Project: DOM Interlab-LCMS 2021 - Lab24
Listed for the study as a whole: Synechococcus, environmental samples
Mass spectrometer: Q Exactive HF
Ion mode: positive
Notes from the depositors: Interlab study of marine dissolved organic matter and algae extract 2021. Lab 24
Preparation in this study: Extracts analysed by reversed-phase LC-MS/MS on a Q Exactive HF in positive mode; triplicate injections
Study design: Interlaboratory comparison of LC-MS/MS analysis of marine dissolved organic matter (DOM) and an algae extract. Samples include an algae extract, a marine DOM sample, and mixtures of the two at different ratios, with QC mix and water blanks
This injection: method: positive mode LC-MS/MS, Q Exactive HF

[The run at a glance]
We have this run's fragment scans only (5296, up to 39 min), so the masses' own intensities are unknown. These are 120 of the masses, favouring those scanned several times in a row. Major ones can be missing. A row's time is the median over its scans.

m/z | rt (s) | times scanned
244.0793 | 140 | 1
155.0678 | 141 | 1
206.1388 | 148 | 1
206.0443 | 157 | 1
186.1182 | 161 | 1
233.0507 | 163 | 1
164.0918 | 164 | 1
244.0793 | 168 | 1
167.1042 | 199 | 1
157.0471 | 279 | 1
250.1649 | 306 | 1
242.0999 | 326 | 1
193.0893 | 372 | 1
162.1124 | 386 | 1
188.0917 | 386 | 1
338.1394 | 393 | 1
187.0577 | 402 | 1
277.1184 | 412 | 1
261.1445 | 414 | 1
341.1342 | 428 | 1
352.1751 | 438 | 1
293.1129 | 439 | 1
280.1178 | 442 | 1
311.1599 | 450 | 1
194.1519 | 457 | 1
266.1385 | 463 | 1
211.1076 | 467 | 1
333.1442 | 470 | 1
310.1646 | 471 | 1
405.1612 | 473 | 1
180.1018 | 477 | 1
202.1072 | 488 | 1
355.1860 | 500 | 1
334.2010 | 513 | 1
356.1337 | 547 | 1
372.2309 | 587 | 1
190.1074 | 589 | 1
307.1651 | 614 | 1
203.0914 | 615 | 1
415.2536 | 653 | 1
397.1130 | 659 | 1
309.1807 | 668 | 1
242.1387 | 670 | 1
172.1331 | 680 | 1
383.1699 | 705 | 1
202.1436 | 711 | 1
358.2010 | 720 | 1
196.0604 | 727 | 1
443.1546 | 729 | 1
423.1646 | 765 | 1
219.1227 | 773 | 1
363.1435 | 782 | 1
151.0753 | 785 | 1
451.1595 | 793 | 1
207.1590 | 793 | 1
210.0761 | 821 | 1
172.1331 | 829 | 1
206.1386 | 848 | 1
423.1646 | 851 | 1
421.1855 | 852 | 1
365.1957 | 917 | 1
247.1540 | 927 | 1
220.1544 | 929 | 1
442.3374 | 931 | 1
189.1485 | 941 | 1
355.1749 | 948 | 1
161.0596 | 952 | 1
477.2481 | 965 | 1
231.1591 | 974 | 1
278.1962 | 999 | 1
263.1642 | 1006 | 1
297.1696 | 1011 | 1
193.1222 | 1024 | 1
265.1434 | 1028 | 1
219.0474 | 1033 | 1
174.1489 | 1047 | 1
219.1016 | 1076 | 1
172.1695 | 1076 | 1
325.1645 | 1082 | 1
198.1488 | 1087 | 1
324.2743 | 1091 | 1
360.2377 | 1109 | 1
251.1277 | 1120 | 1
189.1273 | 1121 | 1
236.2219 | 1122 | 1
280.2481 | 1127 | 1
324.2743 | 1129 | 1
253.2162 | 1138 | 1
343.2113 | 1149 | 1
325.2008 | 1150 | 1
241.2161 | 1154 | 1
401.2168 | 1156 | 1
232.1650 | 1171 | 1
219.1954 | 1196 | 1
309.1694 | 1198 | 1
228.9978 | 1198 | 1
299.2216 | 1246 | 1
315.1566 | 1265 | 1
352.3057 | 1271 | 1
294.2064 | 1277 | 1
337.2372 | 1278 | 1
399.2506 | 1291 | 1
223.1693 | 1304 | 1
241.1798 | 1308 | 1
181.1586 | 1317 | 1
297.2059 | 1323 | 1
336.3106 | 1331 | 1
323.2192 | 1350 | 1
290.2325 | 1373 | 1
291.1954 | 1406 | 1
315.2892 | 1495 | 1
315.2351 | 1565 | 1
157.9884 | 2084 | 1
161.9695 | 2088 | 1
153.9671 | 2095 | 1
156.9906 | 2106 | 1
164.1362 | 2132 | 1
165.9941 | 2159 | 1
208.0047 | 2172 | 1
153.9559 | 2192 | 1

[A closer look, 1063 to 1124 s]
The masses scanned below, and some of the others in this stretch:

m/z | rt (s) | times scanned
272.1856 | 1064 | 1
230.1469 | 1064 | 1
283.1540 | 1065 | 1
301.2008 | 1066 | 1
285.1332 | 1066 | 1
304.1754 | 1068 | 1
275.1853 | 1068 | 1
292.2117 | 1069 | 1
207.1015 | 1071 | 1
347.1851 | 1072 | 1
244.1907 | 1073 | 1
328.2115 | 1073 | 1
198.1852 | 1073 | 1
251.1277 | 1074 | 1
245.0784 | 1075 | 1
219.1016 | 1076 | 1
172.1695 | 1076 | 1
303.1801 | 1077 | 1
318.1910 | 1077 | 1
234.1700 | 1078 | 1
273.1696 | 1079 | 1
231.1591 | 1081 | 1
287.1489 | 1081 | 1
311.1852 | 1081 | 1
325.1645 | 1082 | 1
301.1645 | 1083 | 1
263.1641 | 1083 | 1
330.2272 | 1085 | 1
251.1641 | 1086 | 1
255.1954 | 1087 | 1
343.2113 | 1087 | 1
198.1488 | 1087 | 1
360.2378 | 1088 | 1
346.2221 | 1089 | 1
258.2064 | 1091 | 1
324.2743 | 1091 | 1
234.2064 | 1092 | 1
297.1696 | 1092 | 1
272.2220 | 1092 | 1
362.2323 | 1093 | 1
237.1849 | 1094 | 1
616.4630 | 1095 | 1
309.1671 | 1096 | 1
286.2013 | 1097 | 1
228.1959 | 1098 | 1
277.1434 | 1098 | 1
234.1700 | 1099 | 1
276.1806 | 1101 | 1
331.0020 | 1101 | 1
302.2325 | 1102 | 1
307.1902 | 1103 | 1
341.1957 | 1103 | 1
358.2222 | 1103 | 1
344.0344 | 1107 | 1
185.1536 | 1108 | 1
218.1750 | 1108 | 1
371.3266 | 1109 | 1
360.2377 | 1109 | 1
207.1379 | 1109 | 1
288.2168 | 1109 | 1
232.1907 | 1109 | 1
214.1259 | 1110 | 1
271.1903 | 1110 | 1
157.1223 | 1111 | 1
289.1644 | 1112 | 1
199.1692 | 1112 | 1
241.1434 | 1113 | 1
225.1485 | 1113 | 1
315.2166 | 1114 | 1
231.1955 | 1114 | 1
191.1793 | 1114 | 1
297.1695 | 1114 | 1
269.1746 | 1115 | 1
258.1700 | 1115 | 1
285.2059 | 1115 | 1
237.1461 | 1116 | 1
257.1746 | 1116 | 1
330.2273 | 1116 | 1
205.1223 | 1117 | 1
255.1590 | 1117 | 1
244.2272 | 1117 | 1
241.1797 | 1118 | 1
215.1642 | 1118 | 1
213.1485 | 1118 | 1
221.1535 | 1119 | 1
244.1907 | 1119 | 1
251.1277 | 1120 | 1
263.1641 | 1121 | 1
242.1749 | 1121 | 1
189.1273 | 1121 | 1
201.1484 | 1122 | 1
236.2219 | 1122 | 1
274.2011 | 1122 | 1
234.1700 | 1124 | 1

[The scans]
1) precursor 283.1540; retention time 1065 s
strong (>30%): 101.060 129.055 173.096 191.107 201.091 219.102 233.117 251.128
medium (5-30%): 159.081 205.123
Likely formula C15H22O5 ([M+H]+, ion C15H23O5+).
Peak formulas, by exact mass:
- 101.060 C5H9O2+ loss of C10H14O3
- 129.055 C6H9O3+ loss of C9H14O2
- 173.096 C12H13O+
- 191.107 C12H15O2+ loss of C3H8O3
- 201.091 C13H13O2+
- 205.123 C13H17O2+ loss of C2H6O3
- 219.102 C13H15O3+
- 233.117 C14H17O3+
- 251.128 C14H19O4+ loss of CH4O

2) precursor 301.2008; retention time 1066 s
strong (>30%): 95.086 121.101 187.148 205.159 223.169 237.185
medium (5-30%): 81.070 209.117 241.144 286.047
Likely formula C16H28O5 ([M+H]+, ion C16H29O5+).
Peak formulas, by exact mass:
- 81.070 C6H9+
- 95.086 C7H11+
- 121.101 C9H13+ loss of C7H16O5
- 187.148 C14H19+
- 205.159 C14H21O+
- 223.169 C14H23O2+ loss of C2H6O3
- 237.185 C15H25O2+ loss of CH2O2 + H2O
- 241.144 C13H21O4+ loss of C3H8O

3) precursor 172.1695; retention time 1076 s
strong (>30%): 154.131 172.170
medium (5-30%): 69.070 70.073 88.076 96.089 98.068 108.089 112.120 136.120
Likely formula C10H21NO ([M+H]+, ion C10H22NO+).

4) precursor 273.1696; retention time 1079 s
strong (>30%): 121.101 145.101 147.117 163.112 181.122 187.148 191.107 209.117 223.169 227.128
Likely formula C14H24O5 ([M+H]+, ion C14H25O5+).
Peak formulas, by exact mass:
- 121.101 C9H13+ loss of C5H12O5
- 145.101 C11H13+
- 147.117 C11H15+
- 163.112 C11H15O+
- 181.122 C11H17O2+ loss of C3H8O3
- 191.107 C12H15O2+
- 209.117 C12H17O3+
- 227.128 C12H19O4+ loss of C2H6O

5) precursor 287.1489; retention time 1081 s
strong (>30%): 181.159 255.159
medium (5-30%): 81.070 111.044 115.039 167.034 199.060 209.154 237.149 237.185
Likely formula C14H22O6 ([M+H]+, ion C14H23O6+).

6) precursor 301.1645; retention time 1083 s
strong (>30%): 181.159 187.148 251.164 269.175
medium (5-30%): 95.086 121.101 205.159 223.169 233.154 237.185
Ion formula probably C15H25O6+. This scan alone may not settle the call.

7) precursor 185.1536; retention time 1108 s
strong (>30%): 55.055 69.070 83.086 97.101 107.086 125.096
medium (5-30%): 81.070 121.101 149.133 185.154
Likely formula C11H20O2 ([M+H]+, ion C11H21O2+).
Peak formulas, by exact mass:
- 55.055 C4H7+ loss of C7H14O2
- 69.070 C5H9+ loss of C6H12O2
- 81.070 C6H9+ loss of C5H12O2
- 83.086 C6H11+ loss of C5H10O2
- 97.101 C7H13+ loss of C4H8O2
- 107.086 C8H11+
- 121.101 C9H13+
- 125.096 C8H13O+ loss of C3H8O
- 149.133 C11H17+ loss of 2 H2O
- 185.154 precursor

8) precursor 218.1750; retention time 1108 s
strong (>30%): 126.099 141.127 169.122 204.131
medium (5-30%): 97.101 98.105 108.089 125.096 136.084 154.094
Likely formula C11H20O3 ([M+NH4]+, ion C11H24NO3+).
Peak formulas, by exact mass:
- 97.101 C7H13+ loss of C4H11NO3
- 125.096 C8H13O+
- 141.127 C9H17O+ loss of C2H7NO2
- 169.122 C10H17O2+

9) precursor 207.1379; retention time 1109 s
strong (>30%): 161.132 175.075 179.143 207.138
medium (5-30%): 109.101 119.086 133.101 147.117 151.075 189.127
The ion is C13H19O2+.
Peak formulas, by exact mass:
- 109.101 C8H13+ loss of C5H6O2
- 119.086 C9H11+ loss of C4H8O2
- 133.101 C10H13+ loss of C3H6O2
- 147.117 C11H15+ loss of C2H4O2
- 151.075 C9H11O2+ loss of C4H8
- 161.132 C12H17+ loss of CH2O2
- 179.143 C12H19O+ loss of CO
- 189.127 C13H17O+ loss of H2O
- 207.138 precursor

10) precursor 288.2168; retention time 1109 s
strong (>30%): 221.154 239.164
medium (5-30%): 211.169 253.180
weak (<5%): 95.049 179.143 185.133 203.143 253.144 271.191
The ion is C15H30NO4+.
Peak formulas, by exact mass:
- 95.049 C6H7O+
- 211.169 C13H23O2+ loss of C2H7NO2
- 221.154 C14H21O2+
- 239.164 C14H23O3+
- 253.180 C15H25O3+ loss of H2O + NH3

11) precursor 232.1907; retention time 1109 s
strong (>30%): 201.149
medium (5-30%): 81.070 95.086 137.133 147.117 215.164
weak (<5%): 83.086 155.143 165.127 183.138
The ion is C12H26NO3+. Class: Fatty Acyls.
Peak formulas, by exact mass:
- 81.070 C6H9+
- 83.086 C6H11+ loss of C6H15NO3
- 95.086 C7H11+
- 137.133 C10H17+
- 147.117 C11H15+
- 155.143 C10H19O+ loss of C2H7NO2
- 165.127 C11H17O+
- 183.138 C11H19O2+
- 201.149 C11H21O3+ loss of CH5N
- 215.164 C12H23O3+ loss of NH3

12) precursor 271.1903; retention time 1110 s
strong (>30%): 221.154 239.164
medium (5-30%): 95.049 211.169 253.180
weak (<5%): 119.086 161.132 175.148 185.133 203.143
Likely formula C15H26O4 ([M+H]+, ion C15H27O4+).
Peak formulas, by exact mass:
- 95.049 C6H7O+ loss of C9H20O3
- 211.169 C13H23O2+ loss of C2H4O2
- 221.154 C14H21O2+
- 239.164 C14H23O3+ loss of CH4O
- 253.180 C15H25O3+ loss of H2O

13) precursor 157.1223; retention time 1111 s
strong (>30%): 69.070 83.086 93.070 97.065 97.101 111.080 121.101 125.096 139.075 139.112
The ion is C9H17O2+.
Peak formulas, by exact mass:
- 69.070 C5H9+ loss of C4H8O2
- 83.086 C6H11+ loss of C3H6O2
- 93.070 C7H9+
- 97.065 C6H9O+ loss of C3H8O
- 97.101 C7H13+ loss of C2H4O2
- 111.080 C7H11O+ loss of C2H6O
- 121.101 C9H13+ loss of 2 H2O
- 125.096 C8H13O+ loss of CH4O
- 139.112 C9H15O+ loss of H2O

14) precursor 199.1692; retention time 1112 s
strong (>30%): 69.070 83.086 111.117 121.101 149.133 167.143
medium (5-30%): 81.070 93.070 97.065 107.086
Likely formula C12H22O2 ([M+H]+, ion C12H23O2+).
Peak formulas, by exact mass:
- 69.070 C5H9+ loss of C7H14O2
- 81.070 C6H9+ loss of C6H14O2
- 83.086 C6H11+ loss of C6H12O2
- 93.070 C7H9+
- 97.065 C6H9O+ loss of C6H14O
- 107.086 C8H11+
- 111.117 C8H15+ loss of C4H8O2
- 121.101 C9H13+
- 149.133 C11H17+
- 167.143 C11H19O+ loss of CH4O

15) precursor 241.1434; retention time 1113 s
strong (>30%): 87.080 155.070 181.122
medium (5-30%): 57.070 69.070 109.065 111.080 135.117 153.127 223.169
Ion formula probably C13H21O4+.
Peak formulas, by exact mass:
- 57.070 C4H9+ loss of C9H12O4
- 69.070 C5H9+ loss of C8H12O4
- 87.080 C5H11O+ loss of C8H10O3
- 109.065 C7H9O+ loss of C6H12O3
- 111.080 C7H11O+ loss of C6H10O3
- 135.117 C10H15+ loss of C3H6O4
- 153.127 C10H17O+ loss of C3H4O3
- 155.070 C8H11O3+ loss of C5H10O
- 181.122 C11H17O2+ loss of C2H4O2
Structure candidates for C13H20O4 [M+H]+, most likely first:
- 3,3-dimethyl-1,5-dioxacyclotridec-9-ene-6,13-dione, CC1(C)COC(=O)CCC=CCCC(=O)OC1: 0.10
- 5,5-dimethyl-3,7-dioxabicyclo[7.2.2]tridecane-2,8-dione, CC1(C)COC(=O)C2CCC(CC2)C(=O)OC1: 0.04
- something else: 0.86

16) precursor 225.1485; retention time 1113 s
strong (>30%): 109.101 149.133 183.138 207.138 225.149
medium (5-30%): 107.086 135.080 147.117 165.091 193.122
The ion is C13H21O3+.
Peak formulas, by exact mass:
- 107.086 C8H11+ loss of C5H10O3
- 109.101 C8H13+ loss of C5H8O3
- 135.080 C9H11O+ loss of C4H10O2
- 147.117 C11H15+ loss of C2H6O3
- 149.133 C11H17+ loss of C2H4O3
- 165.091 C10H13O2+ loss of C3H8O
- 183.138 C11H19O2+ loss of C2H2O
- 193.122 C12H17O2+ loss of CH4O
- 207.138 C13H19O2+ loss of H2O
- 225.149 precursor

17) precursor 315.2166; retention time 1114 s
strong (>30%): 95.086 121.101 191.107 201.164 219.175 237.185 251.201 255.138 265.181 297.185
Likely formula C17H30O5 ([M+H]+, ion C17H31O5+).
Peak formulas, by exact mass:
- 95.086 C7H11+
- 121.101 C9H13+ loss of C8H18O5
- 201.164 C15H21+
- 219.175 C15H23O+
- 237.185 C15H25O2+ loss of C2H6O3
- 251.201 C16H27O2+ loss of CH2O2 + H2O

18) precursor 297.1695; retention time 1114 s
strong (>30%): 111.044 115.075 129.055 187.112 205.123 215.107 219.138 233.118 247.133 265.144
Likely formula C16H24O5 ([M+H]+, ion C16H25O5+).
Peak formulas, by exact mass:
- 111.044 C6H7O2+ loss of C10H18O3
- 115.075 C6H11O2+ loss of C10H14O3
- 129.055 C6H9O3+ loss of C10H16O2
- 187.112 C13H15O+
- 205.123 C13H17O2+ loss of C3H8O3
- 215.107 C14H15O2+
- 219.138 C14H19O2+ loss of C2H6O3
- 233.118 C14H17O3+
- 247.133 C15H19O3+
- 265.144 C15H21O4+ loss of CH4O

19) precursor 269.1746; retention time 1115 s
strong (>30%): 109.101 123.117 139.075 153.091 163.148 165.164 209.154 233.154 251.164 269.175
The ion is C15H25O4+.
Peak formulas, by exact mass:
- 109.101 C8H13+ loss of C7H12O4
- 123.117 C9H15+ loss of C6H10O4
- 139.075 C8H11O2+ loss of C7H14O2
- 153.091 C9H13O2+ loss of C6H12O2
- 163.148 C12H19+ loss of C3H6O4
- 165.164 C12H21+ loss of C3H4O4
- 209.154 C13H21O2+ loss of C2H4O2
- 233.154 C15H21O2+ loss of 2 H2O
- 251.164 C15H23O3+ loss of H2O
- 269.175 precursor

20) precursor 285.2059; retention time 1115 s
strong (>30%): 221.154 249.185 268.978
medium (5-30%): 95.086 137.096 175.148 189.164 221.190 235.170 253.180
Likely formula C16H28O4 ([M+H]+, ion C16H29O4+). This scan alone may not settle the call.
Peak formulas, by exact mass:
- 95.086 C7H11+ loss of C9H18O4
- 137.096 C9H13O+ loss of C7H16O3
- 175.148 C13H19+
- 189.164 C14H21+
- 221.154 C14H21O2+
- 221.190 C15H25O+ loss of CH2O2 + H2O
- 235.170 C15H23O2+
- 249.185 C16H25O2+ loss of 2 H2O
- 253.180 C15H25O3+ loss of CH4O

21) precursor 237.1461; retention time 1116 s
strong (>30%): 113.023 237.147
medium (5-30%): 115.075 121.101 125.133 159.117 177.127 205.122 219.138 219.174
Likely formula C12H22O3 ([M+Na]+, ion C12H22NaO3+). This ion alone may not settle the call.
Peak formulas, by exact mass:
- 115.075 C6H11O2+ loss of C6H11NaO
- 121.101 C9H13+
- 125.133 C9H17+ loss of C3H5NaO3
- 159.117 C12H15+
- 177.127 C12H17O+
- 237.147 precursor

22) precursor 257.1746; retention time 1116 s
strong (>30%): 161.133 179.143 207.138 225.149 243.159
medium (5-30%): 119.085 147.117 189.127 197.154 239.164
The ion is C14H25O4+.
Peak formulas, by exact mass:
- 119.085 C9H11+
- 147.117 C11H15+
- 161.133 C12H17+
- 179.143 C12H19O+ loss of C2H6O3
- 189.127 C13H17O+
- 197.154 C12H21O2+ loss of C2H4O2
- 207.138 C13H19O2+
- 225.149 C13H21O3+ loss of CH4O
- 239.164 C14H23O3+ loss of H2O
- 243.159 C13H23O4+ loss of CH2

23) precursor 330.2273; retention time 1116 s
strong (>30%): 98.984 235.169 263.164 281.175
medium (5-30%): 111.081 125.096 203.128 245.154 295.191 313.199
Likely formula C17H28O5 ([M+NH4]+, ion C17H32NO5+).
Peak formulas, by exact mass:
- 111.081 C7H11O+
- 125.096 C8H13O+
- 203.128 C10H19O4+ loss of C7H13NO
- 235.169 C15H23O2+
- 245.154 C16H21O2+
- 263.164 C16H23O3+
- 281.175 C16H25O4+
- 295.191 C17H27O4+ loss of H2O + NH3

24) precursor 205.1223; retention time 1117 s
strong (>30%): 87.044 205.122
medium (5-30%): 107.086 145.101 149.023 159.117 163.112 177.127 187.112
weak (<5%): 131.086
The ion is C13H17O2+.
Peak formulas, by exact mass:
- 87.044 C4H7O2+ loss of C9H10
- 107.086 C8H11+ loss of C5H6O2
- 131.086 C10H11+ loss of C3H6O2
- 145.101 C11H13+ loss of C2H4O2
- 159.117 C12H15+ loss of CH2O2
- 163.112 C11H15O+ loss of C2H2O
- 177.127 C12H17O+ loss of CO
- 187.112 C13H15O+ loss of H2O
- 205.122 precursor

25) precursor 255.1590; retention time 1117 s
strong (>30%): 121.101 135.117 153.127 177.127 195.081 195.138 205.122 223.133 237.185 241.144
The ion is C14H23O4+.
Peak formulas, by exact mass:
- 121.101 C9H13+ loss of C5H10O4
- 135.117 C10H15+ loss of C4H8O4
- 153.127 C10H17O+ loss of C4H6O3
- 177.127 C12H17O+ loss of C2H6O3
- 195.138 C12H19O2+ loss of C2H4O2
- 205.122 C13H17O2+
- 223.133 C13H19O3+ loss of CH4O
- 241.144 C13H21O4+ loss of CH2

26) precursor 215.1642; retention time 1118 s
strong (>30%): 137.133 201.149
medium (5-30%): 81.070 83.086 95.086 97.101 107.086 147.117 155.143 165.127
Likely formula C12H22O3 ([M+H]+, ion C12H23O3+).
Peak formulas, by exact mass:
- 81.070 C6H9+ loss of C6H14O3
- 83.086 C6H11+ loss of C6H12O3
- 95.086 C7H11+ loss of C5H12O3
- 97.101 C7H13+ loss of C5H10O3
- 107.086 C8H11+
- 137.133 C10H17+ loss of C2H6O3
- 147.117 C11H15+
- 155.143 C10H19O+ loss of C2H4O2
- 165.127 C11H17O+
- 201.149 C11H21O3+ loss of CH2

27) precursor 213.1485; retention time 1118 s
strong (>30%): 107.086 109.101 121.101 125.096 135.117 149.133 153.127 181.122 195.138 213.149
The ion is C12H21O3+.
Peak formulas, by exact mass:
- 107.086 C8H11+ loss of C4H10O3
- 109.101 C8H13+ loss of C4H8O3
- 121.101 C9H13+ loss of C3H8O3
- 125.096 C8H13O+ loss of C4H8O2
- 135.117 C10H15+ loss of C2H6O3
- 149.133 C11H17+ loss of CH2O2 + H2O
- 153.127 C10H17O+ loss of C2H4O2
- 181.122 C11H17O2+ loss of CH4O
- 195.138 C12H19O2+ loss of H2O
- 213.149 precursor

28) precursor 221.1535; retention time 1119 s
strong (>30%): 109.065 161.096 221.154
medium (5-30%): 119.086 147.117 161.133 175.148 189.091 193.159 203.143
The ion is C14H21O2+.
Peak formulas, by exact mass:
- 109.065 C7H9O+ loss of C7H12O
- 119.086 C9H11+ loss of C5H10O2
- 147.117 C11H15+ loss of C3H6O2
- 161.096 C11H13O+ loss of C3H8O
- 161.133 C12H17+ loss of C2H4O2
- 175.148 C13H19+ loss of CH2O2
- 193.159 C13H21O+ loss of CO
- 203.143 C14H19O+ loss of H2O
- 221.154 precursor

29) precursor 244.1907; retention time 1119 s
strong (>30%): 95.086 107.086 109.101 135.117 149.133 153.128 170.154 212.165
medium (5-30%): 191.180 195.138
The ion is C13H26NO3+.
Peak formulas, by exact mass:
- 95.086 C7H11+ loss of C6H15NO3
- 107.086 C8H11+
- 109.101 C8H13+ loss of C5H13NO3
- 135.117 C10H15+
- 149.133 C11H17+
- 153.128 C10H17O+ loss of C3H9NO2
- 170.154 C10H20NO+ loss of C3H6O2
- 195.138 C12H19O2+
- 212.165 C12H22NO2+ loss of CH4O

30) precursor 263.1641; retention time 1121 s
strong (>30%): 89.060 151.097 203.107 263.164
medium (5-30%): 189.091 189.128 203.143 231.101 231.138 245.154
The ion is C16H23O3+.
Peak formulas, by exact mass:
- 189.091 C12H13O2+ loss of C4H10O
- 189.128 C13H17O+ loss of C3H6O2
- 203.107 C13H15O2+ loss of C3H8O
- 203.143 C14H19O+ loss of C2H4O2
- 231.138 C15H19O2+ loss of CH4O
- 245.154 C16H21O2+ loss of H2O
- 263.164 precursor

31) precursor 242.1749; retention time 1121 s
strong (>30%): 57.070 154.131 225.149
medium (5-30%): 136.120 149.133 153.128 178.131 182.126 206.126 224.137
Likely formula C13H20O3 ([M+NH4]+, ion C13H24NO3+).
Peak formulas, by exact mass:
- 57.070 C4H9+ loss of C9H15NO3
- 149.133 C11H17+ loss of C2H7NO3
- 153.128 C10H17O+ loss of C3H7NO2
- 225.149 C13H21O3+ loss of NH3

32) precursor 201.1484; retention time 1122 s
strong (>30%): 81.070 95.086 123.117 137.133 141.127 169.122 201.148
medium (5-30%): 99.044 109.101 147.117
The ion is C11H21O3+. Possibly formed in the source.
Peak formulas, by exact mass:
- 81.070 C6H9+ loss of C5H12O3
- 95.086 C7H11+ loss of C4H10O3
- 99.044 C5H7O2+ loss of C6H14O
- 109.101 C8H13+ loss of C3H8O3
- 123.117 C9H15+ loss of C2H6O3
- 137.133 C10H17+ loss of CH2O2 + H2O
- 141.127 C9H17O+ loss of C2H4O2
- 147.117 C11H15+ loss of 3 H2O
- 169.122 C10H17O2+ loss of CH4O
- 201.148 precursor

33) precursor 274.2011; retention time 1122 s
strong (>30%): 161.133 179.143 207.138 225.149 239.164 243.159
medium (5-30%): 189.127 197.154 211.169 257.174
The ion is C14H28NO4+.
Peak formulas, by exact mass:
- 161.133 C12H17+
- 179.143 C12H19O+
- 189.127 C13H17O+
- 197.154 C12H21O2+ loss of C2H7NO2
- 207.138 C13H19O2+
- 211.169 C13H23O2+ loss of CH5NO2
- 225.149 C13H21O3+
- 239.164 C14H23O3+ loss of H2O + NH3
- 243.159 C13H23O4+ loss of CH5N
- 257.174 C14H25O4+ loss of NH3

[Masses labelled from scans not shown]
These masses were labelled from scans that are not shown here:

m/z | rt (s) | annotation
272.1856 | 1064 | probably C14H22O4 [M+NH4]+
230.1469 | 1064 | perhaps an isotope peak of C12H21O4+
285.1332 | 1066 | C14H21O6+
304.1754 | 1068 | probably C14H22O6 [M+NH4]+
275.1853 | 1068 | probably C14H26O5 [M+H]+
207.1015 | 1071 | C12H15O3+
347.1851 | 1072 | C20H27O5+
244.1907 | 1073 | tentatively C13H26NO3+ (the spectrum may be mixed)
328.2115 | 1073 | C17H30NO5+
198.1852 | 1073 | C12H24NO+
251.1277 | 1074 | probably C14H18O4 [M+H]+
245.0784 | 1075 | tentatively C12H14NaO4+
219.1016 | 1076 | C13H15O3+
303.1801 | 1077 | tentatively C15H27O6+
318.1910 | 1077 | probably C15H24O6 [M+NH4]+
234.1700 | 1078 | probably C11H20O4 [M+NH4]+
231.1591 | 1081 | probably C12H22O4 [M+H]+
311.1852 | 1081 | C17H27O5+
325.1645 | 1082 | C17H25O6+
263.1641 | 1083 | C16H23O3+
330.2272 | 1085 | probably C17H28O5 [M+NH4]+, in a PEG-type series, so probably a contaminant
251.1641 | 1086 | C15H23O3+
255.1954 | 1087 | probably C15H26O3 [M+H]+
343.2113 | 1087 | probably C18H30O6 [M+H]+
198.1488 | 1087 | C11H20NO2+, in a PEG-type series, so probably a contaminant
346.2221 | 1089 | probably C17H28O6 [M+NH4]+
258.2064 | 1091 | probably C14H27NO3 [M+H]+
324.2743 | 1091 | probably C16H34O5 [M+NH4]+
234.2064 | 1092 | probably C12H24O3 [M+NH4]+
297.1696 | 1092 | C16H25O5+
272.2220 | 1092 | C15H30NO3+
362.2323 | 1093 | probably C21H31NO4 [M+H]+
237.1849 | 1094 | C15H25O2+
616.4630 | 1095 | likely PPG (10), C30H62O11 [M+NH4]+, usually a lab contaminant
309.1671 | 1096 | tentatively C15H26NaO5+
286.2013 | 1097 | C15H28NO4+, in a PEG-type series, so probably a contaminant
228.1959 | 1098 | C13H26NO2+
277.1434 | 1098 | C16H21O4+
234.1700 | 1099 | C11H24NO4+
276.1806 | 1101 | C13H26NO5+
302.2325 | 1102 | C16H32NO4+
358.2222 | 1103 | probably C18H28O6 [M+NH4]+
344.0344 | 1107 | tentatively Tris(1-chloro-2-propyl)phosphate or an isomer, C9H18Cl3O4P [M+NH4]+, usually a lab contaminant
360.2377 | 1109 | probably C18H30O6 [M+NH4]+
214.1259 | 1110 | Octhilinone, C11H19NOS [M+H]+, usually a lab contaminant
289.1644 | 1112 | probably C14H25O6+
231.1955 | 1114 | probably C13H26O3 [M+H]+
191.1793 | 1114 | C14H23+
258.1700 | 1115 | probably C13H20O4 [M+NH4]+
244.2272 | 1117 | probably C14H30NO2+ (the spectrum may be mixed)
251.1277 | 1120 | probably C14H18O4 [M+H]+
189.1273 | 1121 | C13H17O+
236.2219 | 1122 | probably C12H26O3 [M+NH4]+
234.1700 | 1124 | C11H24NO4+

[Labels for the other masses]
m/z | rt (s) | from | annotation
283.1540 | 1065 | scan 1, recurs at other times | probably C15H22O5 [M+H]+ (perhaps background, or a peak's tail)
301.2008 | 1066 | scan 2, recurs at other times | probably C16H28O5 [M+H]+ (perhaps background, or a peak's tail)
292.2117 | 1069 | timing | probably [M+NH4]+ of the molecule that gives 275.1853 (C14H26O5)
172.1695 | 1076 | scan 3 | probably C10H21NO [M+H]+
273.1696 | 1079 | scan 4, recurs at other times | probably C14H24O5 [M+H]+ (perhaps background, or a peak's tail)
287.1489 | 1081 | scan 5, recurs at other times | probably C14H22O6 [M+H]+ (perhaps background, or a peak's tail)
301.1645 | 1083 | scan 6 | tentatively C15H25O6+
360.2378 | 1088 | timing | probably [M+NH4]+ of the molecule that gives 343.2113 (C18H30O6)
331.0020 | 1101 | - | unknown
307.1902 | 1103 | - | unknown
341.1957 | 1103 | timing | probably [M+H]+ of the molecule that gives 358.2222 (C18H28O6)
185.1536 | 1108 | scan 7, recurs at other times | probably C11H20O2 [M+H]+ (perhaps background, or a peak's tail)
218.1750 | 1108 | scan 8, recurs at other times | probably C11H20O3 [M+NH4]+ (perhaps background, or a peak's tail)
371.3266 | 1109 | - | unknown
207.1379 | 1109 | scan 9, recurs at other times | C13H19O2+ (perhaps background, or a peak's tail)
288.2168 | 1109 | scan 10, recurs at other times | C15H30NO4+ (perhaps background, or a peak's tail)
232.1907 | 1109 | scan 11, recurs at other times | C12H26NO3+ (perhaps background, or a peak's tail)
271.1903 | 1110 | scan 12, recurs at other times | probably C15H26O4 [M+H]+ (perhaps background, or a peak's tail)
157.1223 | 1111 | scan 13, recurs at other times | C9H17O2+ (perhaps background, or a peak's tail)
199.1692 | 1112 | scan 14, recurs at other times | probably C12H22O2 [M+H]+ (perhaps background, or a peak's tail)
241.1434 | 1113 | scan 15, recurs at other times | tentatively C13H21O4+ (perhaps background, or a peak's tail)
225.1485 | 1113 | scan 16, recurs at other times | C13H21O3+ (perhaps background, or a peak's tail)
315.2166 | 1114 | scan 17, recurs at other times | probably C17H30O5 [M+H]+ (perhaps background, or a peak's tail)
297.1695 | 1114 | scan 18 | probably C16H24O5 [M+H]+
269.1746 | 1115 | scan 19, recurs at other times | C15H25O4+ (perhaps background, or a peak's tail)
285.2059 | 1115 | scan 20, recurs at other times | probably C16H28O4 [M+H]+ (perhaps background, or a peak's tail)
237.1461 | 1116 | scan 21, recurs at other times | probably C12H22O3 [M+Na]+ (perhaps background, or a peak's tail)
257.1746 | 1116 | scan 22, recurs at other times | C14H25O4+ (perhaps background, or a peak's tail)
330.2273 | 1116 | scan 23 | probably C17H28O5 [M+NH4]+, in a PEG-type series, so probably a contaminant
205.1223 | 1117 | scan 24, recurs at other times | C13H17O2+ (perhaps background, or a peak's tail)
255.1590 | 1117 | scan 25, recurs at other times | C14H23O4+ (perhaps background, or a peak's tail)
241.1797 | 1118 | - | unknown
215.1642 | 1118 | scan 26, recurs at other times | probably C12H22O3 [M+H]+ (perhaps background, or a peak's tail)
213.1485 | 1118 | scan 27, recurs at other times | C12H21O3+ (perhaps background, or a peak's tail)
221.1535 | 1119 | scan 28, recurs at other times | C14H21O2+ (perhaps background, or a peak's tail)
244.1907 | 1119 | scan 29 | C13H26NO3+
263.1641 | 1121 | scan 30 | C16H23O3+
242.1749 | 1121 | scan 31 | probably C13H20O3 [M+NH4]+, in a PEG-type series, so probably a contaminant
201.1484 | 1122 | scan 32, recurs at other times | C11H21O3+ (perhaps background, or a peak's tail)
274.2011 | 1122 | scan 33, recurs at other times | C14H28NO4+ (perhaps background, or a peak's tail)

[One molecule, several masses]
- At 1068 s, 2 masses probably come from one molecule, C14H26O5: 275.1853 [M+H]+ and 292.2117 [M+NH4]+.
- At 1087 s, 2 masses probably come from one molecule, C18H30O6: 343.2113 [M+H]+ and 360.2378 [M+NH4]+.
- At 1103 s, 2 masses probably come from one molecule, C18H28O6: 358.2222 [M+NH4]+ and 341.1957 [M+H]+.